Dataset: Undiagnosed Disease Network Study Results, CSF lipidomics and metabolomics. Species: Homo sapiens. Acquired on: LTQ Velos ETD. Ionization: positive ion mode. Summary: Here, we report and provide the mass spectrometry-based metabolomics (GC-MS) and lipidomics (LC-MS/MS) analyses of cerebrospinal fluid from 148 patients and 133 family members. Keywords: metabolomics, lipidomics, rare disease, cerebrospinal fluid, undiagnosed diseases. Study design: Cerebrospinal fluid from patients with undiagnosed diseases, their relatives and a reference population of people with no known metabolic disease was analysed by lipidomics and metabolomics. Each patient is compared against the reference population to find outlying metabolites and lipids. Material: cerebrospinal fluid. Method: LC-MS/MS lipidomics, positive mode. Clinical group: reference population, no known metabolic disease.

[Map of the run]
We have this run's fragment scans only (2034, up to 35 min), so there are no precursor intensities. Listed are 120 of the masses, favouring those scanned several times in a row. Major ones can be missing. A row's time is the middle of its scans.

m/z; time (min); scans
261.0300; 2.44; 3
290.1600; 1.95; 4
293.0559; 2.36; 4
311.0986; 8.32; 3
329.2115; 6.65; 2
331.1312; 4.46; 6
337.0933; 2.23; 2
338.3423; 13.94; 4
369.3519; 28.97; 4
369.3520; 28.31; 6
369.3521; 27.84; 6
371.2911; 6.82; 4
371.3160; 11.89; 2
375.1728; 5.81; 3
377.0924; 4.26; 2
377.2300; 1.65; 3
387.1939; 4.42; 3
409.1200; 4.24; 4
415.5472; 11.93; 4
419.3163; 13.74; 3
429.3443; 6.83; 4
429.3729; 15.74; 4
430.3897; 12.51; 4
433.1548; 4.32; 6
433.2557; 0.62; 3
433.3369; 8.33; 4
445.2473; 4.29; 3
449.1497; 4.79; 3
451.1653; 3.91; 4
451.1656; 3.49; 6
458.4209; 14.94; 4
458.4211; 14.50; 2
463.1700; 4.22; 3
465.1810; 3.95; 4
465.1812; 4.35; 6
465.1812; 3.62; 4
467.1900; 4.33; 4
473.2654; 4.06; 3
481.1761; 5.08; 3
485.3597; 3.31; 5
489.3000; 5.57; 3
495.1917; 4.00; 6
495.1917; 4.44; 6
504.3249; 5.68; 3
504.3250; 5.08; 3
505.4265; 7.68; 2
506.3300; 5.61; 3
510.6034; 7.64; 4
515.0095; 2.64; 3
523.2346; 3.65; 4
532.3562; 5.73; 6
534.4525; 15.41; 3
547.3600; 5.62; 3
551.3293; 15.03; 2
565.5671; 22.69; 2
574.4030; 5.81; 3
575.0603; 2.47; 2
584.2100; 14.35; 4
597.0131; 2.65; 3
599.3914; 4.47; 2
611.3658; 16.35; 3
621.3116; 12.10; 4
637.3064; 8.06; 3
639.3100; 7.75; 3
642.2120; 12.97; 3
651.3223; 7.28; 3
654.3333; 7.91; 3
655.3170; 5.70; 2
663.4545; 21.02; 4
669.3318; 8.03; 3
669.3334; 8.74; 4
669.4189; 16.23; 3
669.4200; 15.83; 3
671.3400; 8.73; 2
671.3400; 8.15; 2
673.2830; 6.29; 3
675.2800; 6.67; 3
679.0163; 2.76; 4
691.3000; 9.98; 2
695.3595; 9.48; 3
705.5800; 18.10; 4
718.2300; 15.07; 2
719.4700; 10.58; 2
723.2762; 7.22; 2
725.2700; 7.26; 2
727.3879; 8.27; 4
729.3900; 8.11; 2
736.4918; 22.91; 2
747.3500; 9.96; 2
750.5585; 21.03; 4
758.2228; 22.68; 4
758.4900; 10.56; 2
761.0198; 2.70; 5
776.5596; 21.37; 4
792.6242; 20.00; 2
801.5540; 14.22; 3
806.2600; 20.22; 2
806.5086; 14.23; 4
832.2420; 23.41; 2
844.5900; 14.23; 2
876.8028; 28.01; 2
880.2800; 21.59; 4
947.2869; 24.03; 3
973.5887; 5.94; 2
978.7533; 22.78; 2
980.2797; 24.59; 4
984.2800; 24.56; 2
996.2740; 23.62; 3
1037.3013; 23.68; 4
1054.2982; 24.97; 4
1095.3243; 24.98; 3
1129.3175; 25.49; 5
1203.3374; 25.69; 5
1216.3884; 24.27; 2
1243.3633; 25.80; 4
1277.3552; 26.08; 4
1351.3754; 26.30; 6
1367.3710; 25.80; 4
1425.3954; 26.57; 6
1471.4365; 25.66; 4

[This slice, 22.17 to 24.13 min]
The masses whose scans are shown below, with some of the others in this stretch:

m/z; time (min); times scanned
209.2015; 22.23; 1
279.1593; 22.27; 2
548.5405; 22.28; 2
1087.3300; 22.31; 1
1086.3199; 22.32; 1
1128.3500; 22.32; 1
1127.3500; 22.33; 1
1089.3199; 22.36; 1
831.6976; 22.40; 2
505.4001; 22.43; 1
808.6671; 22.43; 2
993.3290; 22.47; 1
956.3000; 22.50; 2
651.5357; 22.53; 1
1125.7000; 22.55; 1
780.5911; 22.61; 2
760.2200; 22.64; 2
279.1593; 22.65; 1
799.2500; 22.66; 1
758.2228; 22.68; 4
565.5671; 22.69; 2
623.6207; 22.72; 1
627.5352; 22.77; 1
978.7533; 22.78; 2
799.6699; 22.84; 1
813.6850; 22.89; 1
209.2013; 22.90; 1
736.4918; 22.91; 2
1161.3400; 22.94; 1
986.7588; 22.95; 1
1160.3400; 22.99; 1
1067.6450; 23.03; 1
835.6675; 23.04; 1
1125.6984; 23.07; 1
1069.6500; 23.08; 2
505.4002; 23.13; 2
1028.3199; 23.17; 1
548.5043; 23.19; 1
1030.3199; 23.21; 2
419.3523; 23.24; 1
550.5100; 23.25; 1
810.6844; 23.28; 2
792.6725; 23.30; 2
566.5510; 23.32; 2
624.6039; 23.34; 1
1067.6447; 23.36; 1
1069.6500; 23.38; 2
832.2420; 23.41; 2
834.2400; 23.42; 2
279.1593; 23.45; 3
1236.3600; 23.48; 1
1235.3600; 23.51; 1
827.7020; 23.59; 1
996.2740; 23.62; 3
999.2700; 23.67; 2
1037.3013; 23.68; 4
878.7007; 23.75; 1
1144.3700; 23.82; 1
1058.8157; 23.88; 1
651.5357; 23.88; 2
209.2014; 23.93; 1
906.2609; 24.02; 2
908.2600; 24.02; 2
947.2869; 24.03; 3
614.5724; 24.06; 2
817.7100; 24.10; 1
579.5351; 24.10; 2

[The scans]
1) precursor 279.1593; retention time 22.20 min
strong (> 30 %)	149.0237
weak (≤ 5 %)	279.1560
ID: Ion C16H23O4+, likely [M+H]+ of C16H22O4; structure open. (p = 0.80). Likely class: Benzene and substituted derivatives.
Candidates for C16H22O4 [M+H]+, with the chance of each: Octyl hydrogen phthalate, CCCCCCCCOC(=O)c1ccccc1C(=O)O 28%; Dibutyl phthalate, CCCCOC(=O)c1ccccc1C(=O)OCCCC 7%; Diisobutyl phthalate, CC(C)COC(=O)c1ccccc1C(=O)OCC(C)C 7%; other 58%
Annotated peaks: 149.0237 C8H5O3+ (loss of C8H18O)

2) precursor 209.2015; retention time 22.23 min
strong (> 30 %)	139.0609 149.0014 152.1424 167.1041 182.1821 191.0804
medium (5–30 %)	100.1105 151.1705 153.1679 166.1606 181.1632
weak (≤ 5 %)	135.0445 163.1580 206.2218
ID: Ion formula C13H25N2+; adduct and structure open. A better scan would help confirm this.

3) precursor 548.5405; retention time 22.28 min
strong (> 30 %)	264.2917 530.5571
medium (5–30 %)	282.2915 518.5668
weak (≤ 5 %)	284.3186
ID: Ion formula C36H70NO2+; adduct and structure open. A better scan would help confirm this. Much of the strong signal is not assigned to this ion.

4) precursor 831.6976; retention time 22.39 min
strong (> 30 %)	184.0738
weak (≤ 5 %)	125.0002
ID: Ion C47H96N2O7P+, likely [M+H]+ of C47H95N2O7P; structure open. (p = 0.83).
Annotated peaks: 184.0738 C5H15NO4P+; 125.0002 C2H6O4P+

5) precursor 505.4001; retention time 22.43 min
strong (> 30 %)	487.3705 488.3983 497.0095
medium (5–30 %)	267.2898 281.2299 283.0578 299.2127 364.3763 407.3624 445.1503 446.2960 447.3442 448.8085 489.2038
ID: Tentative composition C30H53N2O4+. A better scan would help confirm this.

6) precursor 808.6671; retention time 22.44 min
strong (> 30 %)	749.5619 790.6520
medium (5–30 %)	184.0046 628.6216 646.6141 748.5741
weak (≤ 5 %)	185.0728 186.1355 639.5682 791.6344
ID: Tentative composition C48H90NO8+. A better scan would help confirm this.

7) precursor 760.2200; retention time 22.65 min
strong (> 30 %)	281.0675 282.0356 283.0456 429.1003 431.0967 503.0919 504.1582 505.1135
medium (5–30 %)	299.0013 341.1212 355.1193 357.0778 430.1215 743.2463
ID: Reads as siloxane background ion. A better scan would help confirm this. (p = 0.93)

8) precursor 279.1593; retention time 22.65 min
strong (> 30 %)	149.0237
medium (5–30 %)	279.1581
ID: Ion C16H23O4+, likely [M+H]+ of C16H22O4; structure open. (p = 0.86). Likely class: Benzene and substituted derivatives.
Annotated peaks: 279.1581 precursor; 149.0237 C8H5O3+ (loss of C8H18O)

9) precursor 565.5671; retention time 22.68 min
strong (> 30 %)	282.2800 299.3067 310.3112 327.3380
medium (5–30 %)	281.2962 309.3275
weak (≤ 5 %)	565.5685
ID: [M+H]+ of C36H72N2O2; probably N-[2-(hexadecanoylamino)ethyl]octadecanamide, CCCCCCCCCCCCCCCCCC(=O)NCCNC(=O)CCCCCCCCCCCCCCC or a near isomer. (p = 0.73). Likely class: Fatty Acyls.
Annotated peaks: 565.5685 precursor; 327.3380 C20H43N2O+; 310.3112 C20H40NO+; 309.3275 C20H41N2+; 299.3067 C18H39N2O+; 282.2800 C18H36NO+; 281.2962 C18H37N2+

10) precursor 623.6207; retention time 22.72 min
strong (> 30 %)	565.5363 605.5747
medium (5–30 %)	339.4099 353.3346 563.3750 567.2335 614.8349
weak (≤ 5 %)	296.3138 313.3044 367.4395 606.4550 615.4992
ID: Reads as inorganic or metal-containing ion. A better scan would help confirm this. (p = 0.78)

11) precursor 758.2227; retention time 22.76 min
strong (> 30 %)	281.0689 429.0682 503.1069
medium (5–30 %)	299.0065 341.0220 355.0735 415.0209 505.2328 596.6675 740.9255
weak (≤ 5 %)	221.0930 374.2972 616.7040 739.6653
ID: Reads as siloxane background ion. A better scan would help confirm this. (p = 0.93)

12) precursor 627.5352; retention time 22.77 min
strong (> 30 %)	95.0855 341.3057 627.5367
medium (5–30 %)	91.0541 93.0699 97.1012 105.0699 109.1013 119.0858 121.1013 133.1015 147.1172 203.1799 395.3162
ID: Tentative composition C41H71O4+.
Annotated peaks: 627.5367 precursor; 395.3162 C24H43O4+; 341.3057 C21H41O3+; 203.1799 C15H23+; 147.1172 C11H15+; 133.1015 C10H13+; 121.1013 C9H13+; 119.0858 C9H11+; 109.1013 C8H13+; 105.0699 C8H9+; 97.1012 C7H13+; 95.0855 C7H11+; 93.0699 C7H9+; 91.0541 C7H7+

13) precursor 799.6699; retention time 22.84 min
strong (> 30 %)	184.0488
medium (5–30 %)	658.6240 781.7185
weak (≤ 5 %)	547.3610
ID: Tentative composition C46H92N2O6P+. A better scan would help confirm this.

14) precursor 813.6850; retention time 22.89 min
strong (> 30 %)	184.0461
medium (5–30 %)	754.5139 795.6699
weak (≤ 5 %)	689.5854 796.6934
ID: Ion formula C47H94N2O6P+; adduct and structure open. A better scan would help confirm this.

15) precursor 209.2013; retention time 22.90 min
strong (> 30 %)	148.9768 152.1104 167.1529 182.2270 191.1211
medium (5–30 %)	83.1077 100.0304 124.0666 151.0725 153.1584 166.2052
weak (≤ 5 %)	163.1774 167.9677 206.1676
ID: Ion formula C13H25N2+; adduct and structure open. A better scan would help confirm this.

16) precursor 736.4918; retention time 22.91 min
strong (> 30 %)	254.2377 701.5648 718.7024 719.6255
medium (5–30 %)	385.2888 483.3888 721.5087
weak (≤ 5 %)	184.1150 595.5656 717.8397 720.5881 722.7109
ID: Tentative composition C41H71NO8P+. Much of the strong signal is not assigned to this ion.

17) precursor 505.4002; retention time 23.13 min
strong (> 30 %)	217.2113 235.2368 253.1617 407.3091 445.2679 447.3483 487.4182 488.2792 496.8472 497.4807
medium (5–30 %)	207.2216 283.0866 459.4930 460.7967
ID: Tentative composition C30H53N2O4+. A better scan would help confirm this.

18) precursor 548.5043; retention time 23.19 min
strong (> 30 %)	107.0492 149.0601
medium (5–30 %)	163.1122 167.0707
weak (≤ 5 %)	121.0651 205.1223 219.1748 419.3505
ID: [M+NH4]+ of C35H62O3; probably Irganox 1076, CCCCCCCCCCCCCCCCCCOC(=O)CCc1cc(C(C)(C)C)c(O)c(C(C)(C)C)c1 or a near isomer. (p = 0.82).
Annotated peaks: 205.1223 C13H17O2+; 167.0707 C9H11O3+; 163.1122 C11H15O+; 149.0601 C9H9O2+; 107.0492 C7H7O+

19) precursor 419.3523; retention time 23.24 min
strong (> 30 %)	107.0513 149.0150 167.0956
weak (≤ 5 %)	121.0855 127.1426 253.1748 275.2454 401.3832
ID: Tentative composition C27H47O3+. A better scan would help confirm this. Much of the strong signal is not assigned to this ion.

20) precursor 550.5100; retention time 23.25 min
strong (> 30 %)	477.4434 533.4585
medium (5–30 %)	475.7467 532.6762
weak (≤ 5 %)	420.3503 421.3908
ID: Tentative composition C35H66NO3+. What was isolated is the M+2 isotope of that ion.

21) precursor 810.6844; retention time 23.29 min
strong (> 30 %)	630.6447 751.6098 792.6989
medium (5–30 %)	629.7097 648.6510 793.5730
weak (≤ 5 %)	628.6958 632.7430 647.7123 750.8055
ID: Tentative composition C48H92NO8+. A better scan would help confirm this. Much of the strong signal is not assigned to this ion.

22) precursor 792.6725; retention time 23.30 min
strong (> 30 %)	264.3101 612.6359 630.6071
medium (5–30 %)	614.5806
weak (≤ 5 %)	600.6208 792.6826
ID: Tentative composition C48H90NO7+. A better scan would help confirm this.

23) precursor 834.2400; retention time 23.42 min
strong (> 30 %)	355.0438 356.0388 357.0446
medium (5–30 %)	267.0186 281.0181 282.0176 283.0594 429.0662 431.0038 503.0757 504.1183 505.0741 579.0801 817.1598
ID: Reads as siloxane background ion. A better scan would help confirm this. (p = 0.93)

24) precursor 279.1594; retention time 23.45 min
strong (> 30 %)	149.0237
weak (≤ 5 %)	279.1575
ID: Ion C16H23O4+, likely [M+H]+ of C16H22O4; structure open. (p = 0.78). Likely class: Benzene and substituted derivatives.
Annotated peaks: 279.1575 precursor; 149.0237 C8H5O3+ (loss of C8H18O)

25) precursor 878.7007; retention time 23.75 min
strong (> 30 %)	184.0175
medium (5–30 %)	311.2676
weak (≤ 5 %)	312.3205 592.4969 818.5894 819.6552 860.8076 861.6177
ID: Tentative composition C52H97NO7P+. A better scan would help confirm this.

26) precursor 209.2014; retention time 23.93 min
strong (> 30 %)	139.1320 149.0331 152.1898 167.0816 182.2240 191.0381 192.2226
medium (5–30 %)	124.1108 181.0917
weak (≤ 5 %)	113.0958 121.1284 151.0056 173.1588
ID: Ion formula C13H25N2+; adduct and structure open. A better scan would help confirm this.

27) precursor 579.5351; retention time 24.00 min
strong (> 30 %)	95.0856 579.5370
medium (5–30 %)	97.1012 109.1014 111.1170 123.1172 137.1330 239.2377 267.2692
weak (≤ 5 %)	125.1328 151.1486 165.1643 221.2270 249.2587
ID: Tentative composition C37H71O4+.
Annotated peaks: 579.5370 precursor; 267.2692 C18H35O+; 249.2587 C18H33+; 239.2377 C16H31O+; 221.2270 C16H29+; 165.1643 C12H21+; 151.1486 C11H19+; 137.1330 C10H17+; 125.1328 C9H17+; 123.1172 C9H15+; 111.1170 C8H15+; 109.1014 C8H13+; 97.1012 C7H13+; 95.0856 C7H11+

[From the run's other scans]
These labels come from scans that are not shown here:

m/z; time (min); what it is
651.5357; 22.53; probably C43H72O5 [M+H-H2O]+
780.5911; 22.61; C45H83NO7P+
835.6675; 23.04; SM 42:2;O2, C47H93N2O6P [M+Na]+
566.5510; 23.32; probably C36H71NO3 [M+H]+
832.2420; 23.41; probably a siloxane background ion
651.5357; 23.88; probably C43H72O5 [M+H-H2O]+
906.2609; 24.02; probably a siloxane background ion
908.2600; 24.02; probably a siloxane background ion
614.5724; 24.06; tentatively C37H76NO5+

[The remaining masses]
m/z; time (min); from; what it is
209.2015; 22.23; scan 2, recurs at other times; probably C13H25N2+ (perhaps background, or a peak's tail)
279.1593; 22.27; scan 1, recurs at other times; probably C16H22O4 [M+H]+ (perhaps background, or a peak's tail)
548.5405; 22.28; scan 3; probably C36H70NO2+ (the spectrum may be mixed)
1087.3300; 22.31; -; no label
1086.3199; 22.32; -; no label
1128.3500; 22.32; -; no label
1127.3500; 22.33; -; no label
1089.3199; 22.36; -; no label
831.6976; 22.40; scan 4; probably C47H95N2O7P [M+H]+
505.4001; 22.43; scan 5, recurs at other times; tentatively C30H53N2O4+ (perhaps background, or a peak's tail)
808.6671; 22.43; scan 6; tentatively C48H90NO8+
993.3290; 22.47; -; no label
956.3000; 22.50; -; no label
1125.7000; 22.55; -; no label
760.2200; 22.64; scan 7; probably a siloxane background ion
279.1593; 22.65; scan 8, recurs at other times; probably C16H22O4 [M+H]+ (perhaps background, or a peak's tail)
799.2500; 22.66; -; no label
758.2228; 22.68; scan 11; probably a siloxane background ion
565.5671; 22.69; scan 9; likely N-[2-(hexadecanoylamino)ethyl]octadecanamide or an isomer, C36H72N2O2 [M+H]+, usually a lab contaminant
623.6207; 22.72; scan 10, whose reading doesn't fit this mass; no label
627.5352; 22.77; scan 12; tentatively C41H71O4+
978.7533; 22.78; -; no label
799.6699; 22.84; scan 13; tentatively C46H92N2O6P+
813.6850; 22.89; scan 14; probably C47H94N2O6P+
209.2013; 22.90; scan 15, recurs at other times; probably C13H25N2+ (perhaps background, or a peak's tail)
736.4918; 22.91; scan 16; tentatively C41H71NO8P+ (the spectrum may be mixed)
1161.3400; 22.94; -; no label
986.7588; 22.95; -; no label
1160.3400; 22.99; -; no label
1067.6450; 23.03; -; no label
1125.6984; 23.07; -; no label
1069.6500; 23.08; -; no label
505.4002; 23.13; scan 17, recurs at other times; tentatively C30H53N2O4+ (perhaps background, or a peak's tail)
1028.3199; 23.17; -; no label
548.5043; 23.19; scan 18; likely Irganox 1076 or an isomer, C35H62O3 [M+NH4]+, usually a lab contaminant
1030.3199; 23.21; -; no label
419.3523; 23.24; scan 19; tentatively C27H47O3+ (the spectrum may be mixed)
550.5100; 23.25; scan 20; perhaps an isotope peak of C35H66NO3+
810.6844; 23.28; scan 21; tentatively C48H92NO8+ (the spectrum may be mixed)
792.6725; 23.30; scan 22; tentatively C48H90NO7+
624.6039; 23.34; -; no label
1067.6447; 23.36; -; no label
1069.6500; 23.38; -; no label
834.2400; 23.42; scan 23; probably a siloxane background ion
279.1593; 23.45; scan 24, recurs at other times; probably C16H22O4 [M+H]+ (perhaps background, or a peak's tail)
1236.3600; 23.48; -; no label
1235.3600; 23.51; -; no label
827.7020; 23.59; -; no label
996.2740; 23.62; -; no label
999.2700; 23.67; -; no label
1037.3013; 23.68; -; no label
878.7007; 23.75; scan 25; tentatively C52H97NO7P+
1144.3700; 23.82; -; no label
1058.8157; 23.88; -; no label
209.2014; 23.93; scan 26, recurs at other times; probably C13H25N2+ (perhaps background, or a peak's tail)
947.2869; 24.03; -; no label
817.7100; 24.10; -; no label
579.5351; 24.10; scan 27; tentatively C37H71O4+